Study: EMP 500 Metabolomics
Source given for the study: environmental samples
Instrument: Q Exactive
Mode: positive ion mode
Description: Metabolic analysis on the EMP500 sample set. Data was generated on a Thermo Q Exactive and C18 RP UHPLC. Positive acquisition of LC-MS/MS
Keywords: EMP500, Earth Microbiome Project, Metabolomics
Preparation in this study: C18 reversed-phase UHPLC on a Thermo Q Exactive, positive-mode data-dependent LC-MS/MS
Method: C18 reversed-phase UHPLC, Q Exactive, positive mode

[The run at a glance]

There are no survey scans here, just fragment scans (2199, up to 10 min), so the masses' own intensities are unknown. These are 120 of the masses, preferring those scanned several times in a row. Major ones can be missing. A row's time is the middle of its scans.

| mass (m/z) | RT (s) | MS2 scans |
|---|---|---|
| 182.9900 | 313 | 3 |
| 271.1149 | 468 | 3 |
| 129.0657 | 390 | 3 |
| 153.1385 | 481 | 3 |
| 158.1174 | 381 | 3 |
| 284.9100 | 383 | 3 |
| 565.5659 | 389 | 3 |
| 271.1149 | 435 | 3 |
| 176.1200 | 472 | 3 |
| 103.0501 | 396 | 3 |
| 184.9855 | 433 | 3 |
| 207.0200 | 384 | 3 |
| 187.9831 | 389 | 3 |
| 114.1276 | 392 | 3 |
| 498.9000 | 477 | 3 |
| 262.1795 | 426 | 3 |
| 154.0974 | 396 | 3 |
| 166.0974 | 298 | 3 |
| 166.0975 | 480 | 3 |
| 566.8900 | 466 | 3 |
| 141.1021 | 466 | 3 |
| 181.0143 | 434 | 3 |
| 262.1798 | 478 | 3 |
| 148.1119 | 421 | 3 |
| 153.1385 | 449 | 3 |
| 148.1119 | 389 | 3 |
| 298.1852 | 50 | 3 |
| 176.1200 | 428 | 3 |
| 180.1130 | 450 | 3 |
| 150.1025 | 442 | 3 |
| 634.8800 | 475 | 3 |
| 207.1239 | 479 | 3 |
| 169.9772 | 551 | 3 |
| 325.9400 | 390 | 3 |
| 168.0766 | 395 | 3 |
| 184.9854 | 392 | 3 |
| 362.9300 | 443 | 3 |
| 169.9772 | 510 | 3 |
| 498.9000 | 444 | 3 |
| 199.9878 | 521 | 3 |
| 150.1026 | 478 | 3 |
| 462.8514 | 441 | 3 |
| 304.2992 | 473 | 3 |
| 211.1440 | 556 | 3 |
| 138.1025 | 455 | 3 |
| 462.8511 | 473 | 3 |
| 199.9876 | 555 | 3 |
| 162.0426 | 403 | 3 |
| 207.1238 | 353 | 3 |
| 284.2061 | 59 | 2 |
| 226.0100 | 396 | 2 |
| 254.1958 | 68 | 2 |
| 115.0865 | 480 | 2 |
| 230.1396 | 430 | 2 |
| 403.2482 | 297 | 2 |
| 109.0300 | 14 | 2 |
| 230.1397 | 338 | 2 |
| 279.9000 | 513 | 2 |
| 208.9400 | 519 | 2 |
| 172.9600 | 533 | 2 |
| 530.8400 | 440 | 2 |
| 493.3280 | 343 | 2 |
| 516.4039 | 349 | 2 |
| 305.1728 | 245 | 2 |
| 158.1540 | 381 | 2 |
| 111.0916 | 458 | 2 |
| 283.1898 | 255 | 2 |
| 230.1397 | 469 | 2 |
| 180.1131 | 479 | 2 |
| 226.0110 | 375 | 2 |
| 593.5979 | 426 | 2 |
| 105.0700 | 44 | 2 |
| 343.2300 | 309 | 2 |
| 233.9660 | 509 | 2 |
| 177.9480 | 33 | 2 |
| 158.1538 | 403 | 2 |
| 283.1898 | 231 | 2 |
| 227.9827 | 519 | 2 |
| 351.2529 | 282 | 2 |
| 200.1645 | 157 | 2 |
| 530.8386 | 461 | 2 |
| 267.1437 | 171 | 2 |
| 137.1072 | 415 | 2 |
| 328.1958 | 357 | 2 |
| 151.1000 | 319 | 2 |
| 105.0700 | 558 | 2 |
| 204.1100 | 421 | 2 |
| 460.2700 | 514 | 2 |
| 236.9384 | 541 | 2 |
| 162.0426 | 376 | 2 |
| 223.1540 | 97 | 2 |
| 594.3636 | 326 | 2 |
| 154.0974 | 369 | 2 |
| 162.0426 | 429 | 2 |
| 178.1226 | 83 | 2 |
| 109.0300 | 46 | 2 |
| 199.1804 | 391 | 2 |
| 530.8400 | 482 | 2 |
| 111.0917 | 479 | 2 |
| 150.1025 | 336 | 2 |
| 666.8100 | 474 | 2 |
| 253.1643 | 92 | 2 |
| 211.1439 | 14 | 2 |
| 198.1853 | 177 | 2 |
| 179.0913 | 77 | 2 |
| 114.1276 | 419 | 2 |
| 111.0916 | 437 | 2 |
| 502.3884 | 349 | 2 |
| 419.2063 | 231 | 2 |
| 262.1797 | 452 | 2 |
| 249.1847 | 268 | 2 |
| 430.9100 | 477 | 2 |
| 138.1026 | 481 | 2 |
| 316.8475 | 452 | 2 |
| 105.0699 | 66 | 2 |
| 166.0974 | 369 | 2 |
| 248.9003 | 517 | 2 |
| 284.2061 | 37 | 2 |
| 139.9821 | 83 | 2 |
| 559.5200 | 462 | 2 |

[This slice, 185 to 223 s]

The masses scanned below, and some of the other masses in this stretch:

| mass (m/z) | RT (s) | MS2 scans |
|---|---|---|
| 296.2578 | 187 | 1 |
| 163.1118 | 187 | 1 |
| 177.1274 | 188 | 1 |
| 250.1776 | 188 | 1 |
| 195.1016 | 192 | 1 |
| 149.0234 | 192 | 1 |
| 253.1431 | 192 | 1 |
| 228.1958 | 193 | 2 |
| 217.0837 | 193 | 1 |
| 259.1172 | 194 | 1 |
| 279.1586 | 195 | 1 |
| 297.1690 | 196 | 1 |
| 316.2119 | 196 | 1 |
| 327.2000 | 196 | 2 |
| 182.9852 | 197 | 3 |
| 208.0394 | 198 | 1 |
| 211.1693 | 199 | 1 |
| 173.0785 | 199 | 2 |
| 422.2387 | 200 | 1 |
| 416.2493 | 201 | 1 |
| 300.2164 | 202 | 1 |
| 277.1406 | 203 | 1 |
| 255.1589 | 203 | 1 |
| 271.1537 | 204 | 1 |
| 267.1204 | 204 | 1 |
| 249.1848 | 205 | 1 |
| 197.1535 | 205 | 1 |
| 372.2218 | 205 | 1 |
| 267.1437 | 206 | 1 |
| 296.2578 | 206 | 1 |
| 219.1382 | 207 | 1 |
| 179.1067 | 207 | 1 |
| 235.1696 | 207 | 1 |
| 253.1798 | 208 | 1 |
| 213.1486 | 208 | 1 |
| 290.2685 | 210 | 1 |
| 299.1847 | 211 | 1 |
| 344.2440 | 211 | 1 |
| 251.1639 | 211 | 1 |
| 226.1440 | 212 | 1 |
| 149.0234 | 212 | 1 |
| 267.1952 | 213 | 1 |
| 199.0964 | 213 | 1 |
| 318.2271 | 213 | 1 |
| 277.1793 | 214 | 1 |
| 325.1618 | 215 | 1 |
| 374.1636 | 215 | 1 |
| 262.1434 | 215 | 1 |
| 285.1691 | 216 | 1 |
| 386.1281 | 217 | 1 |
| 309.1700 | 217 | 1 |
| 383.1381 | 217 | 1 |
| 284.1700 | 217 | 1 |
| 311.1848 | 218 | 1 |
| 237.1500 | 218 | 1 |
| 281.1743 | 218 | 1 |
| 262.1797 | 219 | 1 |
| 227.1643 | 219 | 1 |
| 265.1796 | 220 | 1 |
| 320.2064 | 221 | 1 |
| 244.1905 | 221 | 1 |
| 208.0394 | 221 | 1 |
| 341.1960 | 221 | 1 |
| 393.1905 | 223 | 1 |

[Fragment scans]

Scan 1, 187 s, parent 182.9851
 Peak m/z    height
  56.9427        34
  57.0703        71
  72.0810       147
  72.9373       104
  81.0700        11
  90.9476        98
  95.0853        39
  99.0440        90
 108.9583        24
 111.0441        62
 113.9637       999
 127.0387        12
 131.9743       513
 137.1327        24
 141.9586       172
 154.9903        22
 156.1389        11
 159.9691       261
Likely inorganic or metal-containing ion. Estimated probability 0.80.

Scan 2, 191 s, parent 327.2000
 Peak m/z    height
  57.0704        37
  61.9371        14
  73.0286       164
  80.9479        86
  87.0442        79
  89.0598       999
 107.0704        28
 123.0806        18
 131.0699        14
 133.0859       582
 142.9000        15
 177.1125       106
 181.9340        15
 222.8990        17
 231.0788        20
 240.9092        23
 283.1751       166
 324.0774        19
Likely heptaethylene glycol, OCCOCCOCCOCCOCCOCCOCCO (C14H30O8, [M+H]+). Estimated probability 0.73. Likely class: Organooxygen compounds.
Annotated peaks: 73.0286 = C3H5O2+; 87.0442 = C4H7O2+; 89.0598 = C4H9O2+; 133.0859 = C6H13O3+; 177.1125 = C8H17O4+; 283.1751 = C12H27O7+ loss of C2H4O
Ranked candidates for C14H30O8 [M+H]+: heptaethylene glycol, OCCOCCOCCOCCOCCOCCOCCO (73%); other (27%)

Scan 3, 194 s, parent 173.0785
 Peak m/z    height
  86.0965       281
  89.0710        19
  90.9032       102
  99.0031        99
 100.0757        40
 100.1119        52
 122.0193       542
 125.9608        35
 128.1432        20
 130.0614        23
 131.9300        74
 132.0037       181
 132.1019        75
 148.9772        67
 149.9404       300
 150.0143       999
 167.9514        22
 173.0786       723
Unknown.

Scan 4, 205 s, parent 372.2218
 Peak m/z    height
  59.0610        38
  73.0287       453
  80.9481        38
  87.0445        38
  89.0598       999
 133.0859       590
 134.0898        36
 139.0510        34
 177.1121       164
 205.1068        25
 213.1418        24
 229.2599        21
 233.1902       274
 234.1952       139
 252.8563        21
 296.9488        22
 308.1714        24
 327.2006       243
Likely formula C15H30O9 ([M+NH4]+, ion C15H34NO9+). Estimated probability 0.96. Likely class: Carboxylic acids and derivatives.
Annotated peaks: 73.0287 = C3H5O2+; 89.0598 = C4H9O2+; 133.0859 = C6H13O3+; 177.1121 = C8H17O4+; 327.2006 = C14H31O8+ loss of CH3NO
Ranked candidates for C15H30O9 [M+NH4]+: O=COCCOCCOCCOCCOCCOCCOCCO (in silico) (22%); O=C(O)CCOCCOCCOCCOCCOCCOCCO (5%); other (73%)

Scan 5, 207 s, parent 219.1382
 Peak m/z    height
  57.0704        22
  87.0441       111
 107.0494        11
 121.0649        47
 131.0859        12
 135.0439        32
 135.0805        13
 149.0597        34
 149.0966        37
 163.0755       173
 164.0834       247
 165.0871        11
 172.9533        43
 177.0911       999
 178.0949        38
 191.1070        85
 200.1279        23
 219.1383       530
Tentative composition C14H19O2+. Estimated probability 0.68.
Annotated peaks: 87.0441 = C4H7O2+; 121.0649 = C8H9O+ loss of C6H10O; 163.0755 = C10H11O2+ loss of C4H8; 164.0834 = C10H12O2+•; 177.0911 = C11H13O2+ loss of C3H6; 191.1070 = C12H15O2+ loss of C2H4; 219.1383 = C14H19O2+ precursor
Ranked candidates for C14H18O2 [M+H]+: 2,2,7,7-tetramethyl-3,6-dihydrofuro[3,2-g][1]benzofuran, CC1(C)Cc2ccc3c(c2O1)OC(C)(C)C3 (22%); 2,2-dimethyl-7-(2-methylprop-2-enoxy)-3H-1-benzofuran, C=C(C)COc1cccc2c1OC(C)(C)C2 (7%); other (71%)

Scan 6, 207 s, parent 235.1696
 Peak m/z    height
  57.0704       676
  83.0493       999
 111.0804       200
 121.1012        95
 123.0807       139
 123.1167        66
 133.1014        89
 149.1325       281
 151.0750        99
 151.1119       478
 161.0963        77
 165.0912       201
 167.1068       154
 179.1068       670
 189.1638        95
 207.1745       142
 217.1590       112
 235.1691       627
Ion formula C15H23O2+; adduct and structure open. Estimated probability 1.00.
Annotated peaks: 57.0704 = C4H9+; 83.0493 = C5H7O+; 111.0804 = C7H11O+; 121.1012 = C9H13+; 123.0807 = C8H11O+; 123.1167 = C9H15+; 133.1014 = C10H13+; 149.1325 = C11H17+ loss of C4H6O2; 151.0750 = C9H11O2+ loss of C6H12; 151.1119 = C10H15O+ loss of C5H8O; 161.0963 = C11H13O+ loss of C4H10O; 165.0912 = C10H13O2+ loss of C5H10; 167.1068 = C10H15O2+ loss of C5H8; 179.1068 = C11H15O2+ loss of C4H8; 189.1638 = C14H21+ loss of CH2O2; 207.1745 = C14H23O+ loss of CO; 217.1590 = C15H21O+ loss of H2O; 235.1691 = C15H23O2+ precursor

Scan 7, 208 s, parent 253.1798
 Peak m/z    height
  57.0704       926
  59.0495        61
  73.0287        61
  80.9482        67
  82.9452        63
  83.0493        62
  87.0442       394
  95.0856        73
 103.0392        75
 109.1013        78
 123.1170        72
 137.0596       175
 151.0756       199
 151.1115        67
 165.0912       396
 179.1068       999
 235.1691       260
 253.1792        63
Likely formula C15H24O3 ([M+H]+, ion C15H25O3+). Estimated probability 0.94.
Annotated peaks: 57.0704 = C4H9+; 59.0495 = C3H7O+; 73.0287 = C3H5O2+; 83.0493 = C5H7O+; 87.0442 = C4H7O2+; 95.0856 = C7H11+; 103.0392 = C4H7O3+; 109.1013 = C8H13+; 123.1170 = C9H15+; 137.0596 = C8H9O2+; 151.0756 = C9H11O2+; 151.1115 = C10H15O+; 165.0912 = C10H13O2+ loss of C5H12O; 179.1068 = C11H15O2+ loss of C4H10O; 235.1691 = C15H23O2+ loss of H2O; 253.1792 = C15H25O3+ precursor

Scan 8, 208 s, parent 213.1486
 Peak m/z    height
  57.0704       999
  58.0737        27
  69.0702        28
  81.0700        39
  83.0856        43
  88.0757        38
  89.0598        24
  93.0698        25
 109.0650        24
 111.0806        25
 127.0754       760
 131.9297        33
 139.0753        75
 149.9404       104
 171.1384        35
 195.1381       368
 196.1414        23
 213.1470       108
Ion formula C12H21O3+; adduct and structure open. Estimated probability 1.00.
Annotated peaks: 57.0704 = C4H9+; 83.0856 = C6H11+; 127.0754 = C7H11O2+ loss of C5H10O; 139.0753 = C8H11O2+ loss of C4H10O; 195.1381 = C12H19O2+ loss of H2O; 213.1470 = C12H21O3+ precursor

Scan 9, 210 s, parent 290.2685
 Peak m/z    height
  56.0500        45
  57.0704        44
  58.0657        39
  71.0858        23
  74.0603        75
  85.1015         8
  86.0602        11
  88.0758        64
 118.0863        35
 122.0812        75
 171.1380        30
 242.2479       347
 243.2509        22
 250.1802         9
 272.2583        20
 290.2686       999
Likely formula C16H35NO3 ([M+H]+, ion C16H36NO3+). Estimated probability 0.90. Likely class: Organonitrogen compounds.
Annotated peaks: 56.0500 = C3H6N+; 57.0704 = C4H9+; 58.0657 = C3H8N+; 71.0858 = C5H11+; 74.0603 = C3H8NO+; 88.0758 = C4H10NO+; 118.0863 = C5H12NO2+; 122.0812 = C4H12NO3+; 242.2479 = C15H32NO+ loss of CH4O2; 272.2583 = C16H34NO2+ loss of H2O; 290.2686 = C16H36NO3+ precursor
Ranked candidates for C16H35NO3 [M+H]+: N,N-bis(2-hydroxyethyl)dodecan-1-amine oxide, CCCCCCCCCCCC[N+]([O-])(CCO)CCO (49%); other (51%)

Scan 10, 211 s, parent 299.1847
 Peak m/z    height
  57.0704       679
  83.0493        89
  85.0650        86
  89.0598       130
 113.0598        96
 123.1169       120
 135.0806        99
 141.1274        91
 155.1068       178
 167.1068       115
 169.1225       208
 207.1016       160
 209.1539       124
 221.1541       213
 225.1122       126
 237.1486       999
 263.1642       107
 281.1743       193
Tentative composition C16H27O5+. Estimated probability 0.51.
Annotated peaks: 57.0704 = C4H9+; 83.0493 = C5H7O+; 85.0650 = C5H9O+; 89.0598 = C4H9O2+; 113.0598 = C6H9O2+; 123.1169 = C9H15+; 135.0806 = C9H11O+; 141.1274 = C9H17O+; 155.1068 = C9H15O2+; 167.1068 = C10H15O2+; 169.1225 = C10H17O2+; 209.1539 = C13H21O2+ loss of C3H6O3; 221.1541 = C14H21O2+ loss of C2H6O3; 225.1122 = C12H17O4+ loss of C4H10O; 237.1486 = C14H21O3+ loss of C2H6O2; 263.1642 = C16H23O3+ loss of 2 H2O; 281.1743 = C16H25O4+ loss of H2O

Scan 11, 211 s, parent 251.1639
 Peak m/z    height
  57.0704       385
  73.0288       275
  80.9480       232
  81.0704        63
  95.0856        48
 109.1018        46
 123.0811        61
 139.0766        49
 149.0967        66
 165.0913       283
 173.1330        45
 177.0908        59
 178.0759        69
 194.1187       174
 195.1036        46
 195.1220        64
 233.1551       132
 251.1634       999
Ion formula C15H23O3+; adduct and structure open. Estimated probability 0.99.
Annotated peaks: 57.0704 = C4H9+; 73.0288 = C3H5O2+; 81.0704 = C6H9+; 95.0856 = C7H11+; 109.1018 = C8H13+; 123.0811 = C8H11O+; 149.0967 = C10H13O+; 165.0913 = C10H13O2+ loss of C5H10O; 173.1330 = C13H17+ loss of C2H6O3; 177.0908 = C11H13O2+ loss of C4H10O; 233.1551 = C15H21O2+ loss of H2O; 251.1634 = C15H23O3+ precursor

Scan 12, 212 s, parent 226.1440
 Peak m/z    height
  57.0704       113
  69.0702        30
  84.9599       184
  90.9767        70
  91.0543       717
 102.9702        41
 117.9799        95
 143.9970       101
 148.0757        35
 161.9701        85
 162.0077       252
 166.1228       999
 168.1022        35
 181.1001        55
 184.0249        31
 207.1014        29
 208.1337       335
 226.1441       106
Ion formula C12H20NO3+; adduct and structure open. Estimated probability 1.00.
Annotated peaks: 57.0704 = C4H9+; 91.0543 = C7H7+; 166.1228 = C10H16NO+ loss of C2H4O2; 208.1337 = C12H18NO2+ loss of H2O; 226.1441 = C12H20NO3+ precursor

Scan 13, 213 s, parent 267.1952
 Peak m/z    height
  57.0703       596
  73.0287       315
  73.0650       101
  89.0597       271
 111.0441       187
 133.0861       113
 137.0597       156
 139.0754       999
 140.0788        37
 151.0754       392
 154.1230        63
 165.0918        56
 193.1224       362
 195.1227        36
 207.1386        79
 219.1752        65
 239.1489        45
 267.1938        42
Likely formula C16H26O3 ([M+H]+, ion C16H27O3+). Estimated probability 0.98.
Annotated peaks: 57.0703 = C4H9+; 73.0287 = C3H5O2+; 73.0650 = C4H9O+; 111.0441 = C6H7O2+; 137.0597 = C8H9O2+; 139.0754 = C8H11O2+; 151.0754 = C9H11O2+; 165.0918 = C10H13O2+; 193.1224 = C12H17O2+ loss of C4H10O; 207.1386 = C13H19O2+ loss of C3H8O; 219.1752 = C15H23O+ loss of CH4O2; 267.1938 = C16H27O3+ precursor

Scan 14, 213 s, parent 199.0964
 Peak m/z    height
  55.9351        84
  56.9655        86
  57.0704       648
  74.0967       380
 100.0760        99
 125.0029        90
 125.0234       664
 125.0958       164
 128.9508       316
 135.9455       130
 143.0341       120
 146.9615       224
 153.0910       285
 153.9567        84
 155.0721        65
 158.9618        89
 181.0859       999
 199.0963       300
Ion formula C10H15O4+; adduct and structure open. This ion alone may not settle the call. Estimated probability 0.95.
Annotated peaks: 57.0704 = C4H9+; 125.0234 = C6H5O3+ loss of C4H10O; 125.0958 = C8H13O+ loss of C2H2O3; 143.0341 = C6H7O4+ loss of C4H8; 153.0910 = C9H13O2+ loss of CH2O2; 181.0859 = C10H13O3+ loss of H2O; 199.0963 = C10H15O4+ precursor

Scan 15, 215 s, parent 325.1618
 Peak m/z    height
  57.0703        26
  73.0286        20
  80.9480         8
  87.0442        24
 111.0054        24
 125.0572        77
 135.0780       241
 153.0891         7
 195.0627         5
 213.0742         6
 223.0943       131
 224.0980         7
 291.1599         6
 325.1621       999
Likely formula C15H26O6 ([M+Na]+, ion C15H26NaO6+). Estimated probability 0.95.
Annotated peaks: 57.0703 = C4H9+; 73.0286 = C3H5O2+; 87.0442 = C4H7O2+; 111.0054 = C3H4NaO3+; 125.0572 = C5H10NaO2+; 135.0780 = C7H12NaO+; 223.0943 = C10H16NaO4+; 325.1621 = C15H26NaO6+ precursor

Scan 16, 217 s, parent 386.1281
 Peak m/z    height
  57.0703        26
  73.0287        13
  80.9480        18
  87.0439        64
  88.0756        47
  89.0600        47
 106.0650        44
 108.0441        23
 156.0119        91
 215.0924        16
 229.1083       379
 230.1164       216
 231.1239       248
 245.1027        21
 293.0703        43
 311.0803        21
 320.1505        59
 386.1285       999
Likely formula C18H19N5O3S ([M+H]+, ion C18H20N5O3S+). Estimated probability 0.97. Likely class: Benzene and substituted derivatives.
Annotated peaks: 57.0703 = C4H9+; 87.0439 = C4H7O2+; 88.0756 = C4H10NO+; 106.0650 = C7H8N+; 108.0441 = C6H6NO+; 156.0119 = C6H6NO2S+; 215.0924 = C11H11N4O+; 229.1083 = C12H13N4O+; 231.1239 = C12H15N4O+; 245.1027 = C12H13N4O2+; 293.0703 = C12H13N4O3S+ loss of C6H7N; 320.1505 = C18H18N5O+ loss of H2O2S; 386.1285 = C18H20N5O3S+ precursor
Ranked candidates for C18H19N5O3S [M+H]+: Nc1ccc(S(=O)(=O)Nc2nc3ccccc3nc2N2CCOCC2)cc1 (11%); other (89%)

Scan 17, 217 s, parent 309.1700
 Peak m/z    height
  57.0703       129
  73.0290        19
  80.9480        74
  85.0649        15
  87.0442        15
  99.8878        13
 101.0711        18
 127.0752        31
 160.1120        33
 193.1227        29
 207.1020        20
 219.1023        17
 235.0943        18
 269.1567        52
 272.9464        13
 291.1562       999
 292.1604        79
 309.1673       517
Tentative composition C17H25O5+. This scan alone may not settle the call.

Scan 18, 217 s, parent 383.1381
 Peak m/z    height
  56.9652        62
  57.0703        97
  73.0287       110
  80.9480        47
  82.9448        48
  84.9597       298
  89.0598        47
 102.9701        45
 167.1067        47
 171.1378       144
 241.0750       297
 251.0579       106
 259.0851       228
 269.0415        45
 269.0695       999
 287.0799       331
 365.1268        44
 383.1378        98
Fragments with one fitting formula: 73.0287 C3H5O2+, 57.0703 C4H9+.

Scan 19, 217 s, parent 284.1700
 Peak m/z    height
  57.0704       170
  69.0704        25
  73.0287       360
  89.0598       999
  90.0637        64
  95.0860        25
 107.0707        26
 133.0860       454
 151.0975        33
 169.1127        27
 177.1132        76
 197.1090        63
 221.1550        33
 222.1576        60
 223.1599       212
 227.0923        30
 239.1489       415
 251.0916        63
Likely formula C11H22O7 ([M+NH4]+, ion C11H26NO7+). Estimated probability 0.90. Likely class: Carboxylic acids and derivatives.
Annotated peaks: 57.0704 = C4H9+; 73.0287 = C3H5O2+; 89.0598 = C4H9O2+; 133.0860 = C6H13O3+; 177.1132 = C8H17O4+; 239.1489 = C10H23O6+ loss of CH3NO
Ranked candidates for C11H22O7 [M+NH4]+: O=COCCOCCOCCOCCOCCO (in silico) (21%); other (79%)

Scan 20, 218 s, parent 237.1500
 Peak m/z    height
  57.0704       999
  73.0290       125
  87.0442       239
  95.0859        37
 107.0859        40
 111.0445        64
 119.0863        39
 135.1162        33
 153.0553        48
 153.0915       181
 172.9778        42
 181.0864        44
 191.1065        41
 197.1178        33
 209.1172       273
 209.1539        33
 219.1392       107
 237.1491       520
Ion formula C14H21O3+; adduct and structure open. Estimated probability 1.00.
Annotated peaks: 57.0704 = C4H9+; 73.0290 = C3H5O2+; 87.0442 = C4H7O2+; 111.0445 = C6H7O2+; 153.0553 = C8H9O3+ loss of C6H12; 153.0915 = C9H13O2+ loss of C5H8O; 181.0864 = C10H13O3+ loss of C4H8; 191.1065 = C12H15O2+ loss of C2H6O; 209.1172 = C12H17O3+ loss of C2H4; 219.1392 = C14H19O2+ loss of H2O; 237.1491 = C14H21O3+ precursor

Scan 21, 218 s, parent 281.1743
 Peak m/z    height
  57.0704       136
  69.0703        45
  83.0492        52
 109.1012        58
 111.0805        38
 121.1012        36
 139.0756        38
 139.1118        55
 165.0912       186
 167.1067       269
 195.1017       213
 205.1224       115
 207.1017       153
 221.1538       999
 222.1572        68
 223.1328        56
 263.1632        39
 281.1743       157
Likely formula C16H24O4 ([M+H]+, ion C16H25O4+). Estimated probability 0.81.
Annotated peaks: 57.0704 = C4H9+; 69.0703 = C5H9+; 83.0492 = C5H7O+; 109.1012 = C8H13+; 139.1118 = C9H15O+; 165.0912 = C10H13O2+; 167.1067 = C10H15O2+; 195.1017 = C11H15O3+ loss of C5H10O; 205.1224 = C13H17O2+ loss of C3H8O2; 207.1017 = C12H15O3+ loss of C4H10O; 221.1538 = C14H21O2+ loss of C2H4O2; 223.1328 = C13H19O3+ loss of C3H6O; 281.1743 = C16H25O4+ precursor

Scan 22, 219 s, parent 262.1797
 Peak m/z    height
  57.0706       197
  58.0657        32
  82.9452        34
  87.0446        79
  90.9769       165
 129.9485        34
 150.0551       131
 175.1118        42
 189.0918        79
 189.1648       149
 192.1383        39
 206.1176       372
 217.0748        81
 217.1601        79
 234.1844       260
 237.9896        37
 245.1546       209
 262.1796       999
Ion formula C16H24NO2+; adduct and structure open. Estimated probability 0.98.
Annotated peaks: 57.0706 = C4H9+; 58.0657 = C3H8N+; 87.0446 = C4H7O2+; 150.0551 = C8H8NO2+; 175.1118 = C12H15O+ loss of C4H9NO; 189.0918 = C12H13O2+ loss of C4H11N; 189.1648 = C14H21+ loss of C2H3NO2; 192.1383 = C12H18NO+ loss of C4H6O; 206.1176 = C12H16NO2+ loss of C4H8; 217.1601 = C15H21O+ loss of CH3NO; 234.1844 = C15H24NO+ loss of CO; 245.1546 = C16H21O2+ loss of NH3; 262.1796 = C16H24NO2+ precursor

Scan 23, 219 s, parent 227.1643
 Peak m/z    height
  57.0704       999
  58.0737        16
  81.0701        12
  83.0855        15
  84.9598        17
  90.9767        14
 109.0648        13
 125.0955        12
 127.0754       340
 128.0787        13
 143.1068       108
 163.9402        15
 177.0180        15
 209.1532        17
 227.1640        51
Ion formula C13H23O3+; adduct and structure open. Estimated probability 1.00.
Annotated peaks: 57.0704 = C4H9+; 127.0754 = C7H11O2+; 143.1068 = C8H15O2+ loss of C5H8O; 227.1640 = C13H23O3+ precursor

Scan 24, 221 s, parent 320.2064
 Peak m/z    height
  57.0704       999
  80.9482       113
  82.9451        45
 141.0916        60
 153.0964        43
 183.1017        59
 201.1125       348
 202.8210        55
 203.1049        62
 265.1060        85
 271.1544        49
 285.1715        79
Likely formula C15H26O6 ([M+NH4]+, ion C15H30NO6+). Estimated probability 0.95.
Annotated peaks: 57.0704 = C4H9+; 141.0916 = C8H13O2+; 201.1125 = C10H17O4+; 271.1544 = C14H23O5+; 285.1715 = C15H25O5+ loss of H2O + NH3

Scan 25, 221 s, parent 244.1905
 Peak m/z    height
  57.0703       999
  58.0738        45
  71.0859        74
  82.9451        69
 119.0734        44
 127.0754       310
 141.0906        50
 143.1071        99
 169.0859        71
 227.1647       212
Likely formula C13H22O3 ([M+NH4]+, ion C13H26NO3+). Estimated probability 0.71.
Annotated peaks: 57.0703 = C4H9+; 71.0859 = C5H11+; 127.0754 = C7H11O2+; 141.0906 = C8H13O2+; 143.1071 = C8H15O2+; 227.1647 = C13H23O3+ loss of NH3
Ranked candidates for C13H22O3 [M+NH4]+: 2,2,8,8-tetramethylnonane-3,5,7-trione, CC(C)(C)C(=O)CC(=O)CC(=O)C(C)(C)C (49%); other (51%)

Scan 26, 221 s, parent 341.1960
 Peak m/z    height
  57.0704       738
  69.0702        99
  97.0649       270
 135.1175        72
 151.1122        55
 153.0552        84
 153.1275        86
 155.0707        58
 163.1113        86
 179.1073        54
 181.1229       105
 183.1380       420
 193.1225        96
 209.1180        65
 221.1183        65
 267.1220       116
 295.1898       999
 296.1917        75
Ion formula C18H29O6+; adduct and structure open. Estimated probability 0.96.
Annotated peaks: 57.0704 = C4H9+; 69.0702 = C5H9+; 97.0649 = C6H9O+; 135.1175 = C10H15+; 151.1122 = C10H15O+; 153.0552 = C8H9O3+; 153.1275 = C10H17O+; 155.0707 = C8H11O3+; 163.1113 = C11H15O+; 179.1073 = C11H15O2+; 181.1229 = C11H17O2+; 183.1380 = C11H19O2+; 193.1225 = C12H17O2+; 209.1180 = C12H17O3+; 221.1183 = C13H17O3+; 267.1220 = C14H19O5+ loss of C4H10O; 295.1898 = C17H27O4+ loss of CH2O2

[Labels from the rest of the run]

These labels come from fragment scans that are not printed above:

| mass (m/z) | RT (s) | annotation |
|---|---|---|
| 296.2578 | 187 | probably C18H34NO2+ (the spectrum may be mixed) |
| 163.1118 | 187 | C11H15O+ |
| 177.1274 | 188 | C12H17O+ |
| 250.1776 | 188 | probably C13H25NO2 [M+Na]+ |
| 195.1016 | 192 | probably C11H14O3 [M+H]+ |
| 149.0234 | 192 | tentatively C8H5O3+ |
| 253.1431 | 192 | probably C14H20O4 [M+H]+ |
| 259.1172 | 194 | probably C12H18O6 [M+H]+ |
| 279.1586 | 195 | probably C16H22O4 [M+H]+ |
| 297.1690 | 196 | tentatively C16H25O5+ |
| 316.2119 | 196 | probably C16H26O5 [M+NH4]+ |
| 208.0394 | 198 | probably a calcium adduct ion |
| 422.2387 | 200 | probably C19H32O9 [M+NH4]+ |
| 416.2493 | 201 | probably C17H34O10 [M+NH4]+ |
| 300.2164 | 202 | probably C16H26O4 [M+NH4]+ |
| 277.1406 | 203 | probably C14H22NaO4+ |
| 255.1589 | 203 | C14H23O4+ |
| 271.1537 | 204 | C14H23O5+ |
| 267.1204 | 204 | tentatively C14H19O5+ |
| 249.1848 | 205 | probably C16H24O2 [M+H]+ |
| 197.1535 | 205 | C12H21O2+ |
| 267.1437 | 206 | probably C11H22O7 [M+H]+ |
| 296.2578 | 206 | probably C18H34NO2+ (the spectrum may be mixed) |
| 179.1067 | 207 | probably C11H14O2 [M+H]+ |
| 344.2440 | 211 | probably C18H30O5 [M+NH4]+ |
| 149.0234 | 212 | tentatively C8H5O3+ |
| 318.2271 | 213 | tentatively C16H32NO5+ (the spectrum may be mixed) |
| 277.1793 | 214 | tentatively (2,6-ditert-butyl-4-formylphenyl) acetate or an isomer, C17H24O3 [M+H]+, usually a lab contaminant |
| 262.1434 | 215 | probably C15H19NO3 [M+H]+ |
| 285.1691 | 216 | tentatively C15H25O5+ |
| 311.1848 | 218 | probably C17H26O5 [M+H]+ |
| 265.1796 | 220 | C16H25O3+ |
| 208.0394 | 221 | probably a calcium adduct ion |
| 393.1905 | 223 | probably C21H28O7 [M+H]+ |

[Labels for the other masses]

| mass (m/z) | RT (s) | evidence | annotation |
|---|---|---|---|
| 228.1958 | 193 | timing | probably [M+H]+ of the molecule that gives 250.1776 (C13H25NO2) |
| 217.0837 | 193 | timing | probably [M+Na]+ of the molecule that gives 195.1016 (C11H14O3) |
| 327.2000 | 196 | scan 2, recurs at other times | likely heptaethylene glycol, C14H30O8 [M+H]+, usually a lab contaminant (perhaps background, or a peak's tail) |
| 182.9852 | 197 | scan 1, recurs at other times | probably an inorganic or metal-containing ion (perhaps background, or a peak's tail) |
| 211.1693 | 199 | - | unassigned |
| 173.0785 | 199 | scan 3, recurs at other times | unassigned (perhaps background, or a peak's tail) |
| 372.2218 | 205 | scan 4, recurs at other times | probably C15H30O9 [M+NH4]+ (perhaps background, or a peak's tail) |
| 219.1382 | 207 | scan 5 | tentatively C14H19O2+ |
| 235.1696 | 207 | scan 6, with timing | probably [M+H-H2O]+ of the molecule that gives 253.1798 (C15H24O3) |
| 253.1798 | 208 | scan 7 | probably C15H24O3 [M+H]+ |
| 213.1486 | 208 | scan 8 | C12H21O3+ |
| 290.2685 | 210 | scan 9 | probably C16H35NO3 [M+H]+ |
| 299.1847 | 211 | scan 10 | tentatively C16H27O5+ |
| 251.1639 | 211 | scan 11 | C15H23O3+ |
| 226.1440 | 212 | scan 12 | C12H20NO3+ |
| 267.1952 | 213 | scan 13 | probably C16H26O3 [M+H]+ |
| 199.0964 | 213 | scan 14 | probably C10H15O4+ |
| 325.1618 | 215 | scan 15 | probably C15H26O6 [M+Na]+ |
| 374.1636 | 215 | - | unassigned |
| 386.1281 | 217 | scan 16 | probably C18H19N5O3S [M+H]+ |
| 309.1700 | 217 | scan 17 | tentatively C17H25O5+ |
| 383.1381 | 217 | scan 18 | unassigned |
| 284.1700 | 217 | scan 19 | probably C11H22O7 [M+NH4]+ |
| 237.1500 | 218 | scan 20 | C14H21O3+ |
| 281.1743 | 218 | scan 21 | probably C16H24O4 [M+H]+ |
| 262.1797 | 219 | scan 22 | C16H24NO2+ |
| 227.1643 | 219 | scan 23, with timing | probably [M+H]+ of the molecule that gives 244.1905 (C13H22O3) |
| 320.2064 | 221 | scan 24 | probably C15H26O6 [M+NH4]+ |
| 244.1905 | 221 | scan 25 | probably C13H22O3 [M+NH4]+ |
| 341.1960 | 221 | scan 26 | C18H29O6+ |

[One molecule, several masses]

- At 188 s, 2 masses probably come from one molecule, C13H25NO2: 250.1776 [M+Na]+ and 228.1958 [M+H]+.
- At 192 s, 2 masses probably come from one molecule, C11H14O3: 195.1016 [M+H]+ and 217.0837 [M+Na]+.
- At 208 s, 2 masses probably come from one molecule, C15H24O3: 253.1798 [M+H]+ and 235.1696 [M+H-H2O]+.
- At 221 s, 2 masses probably come from one molecule, C13H22O3: 244.1905 [M+NH4]+ and 227.1643 [M+H]+.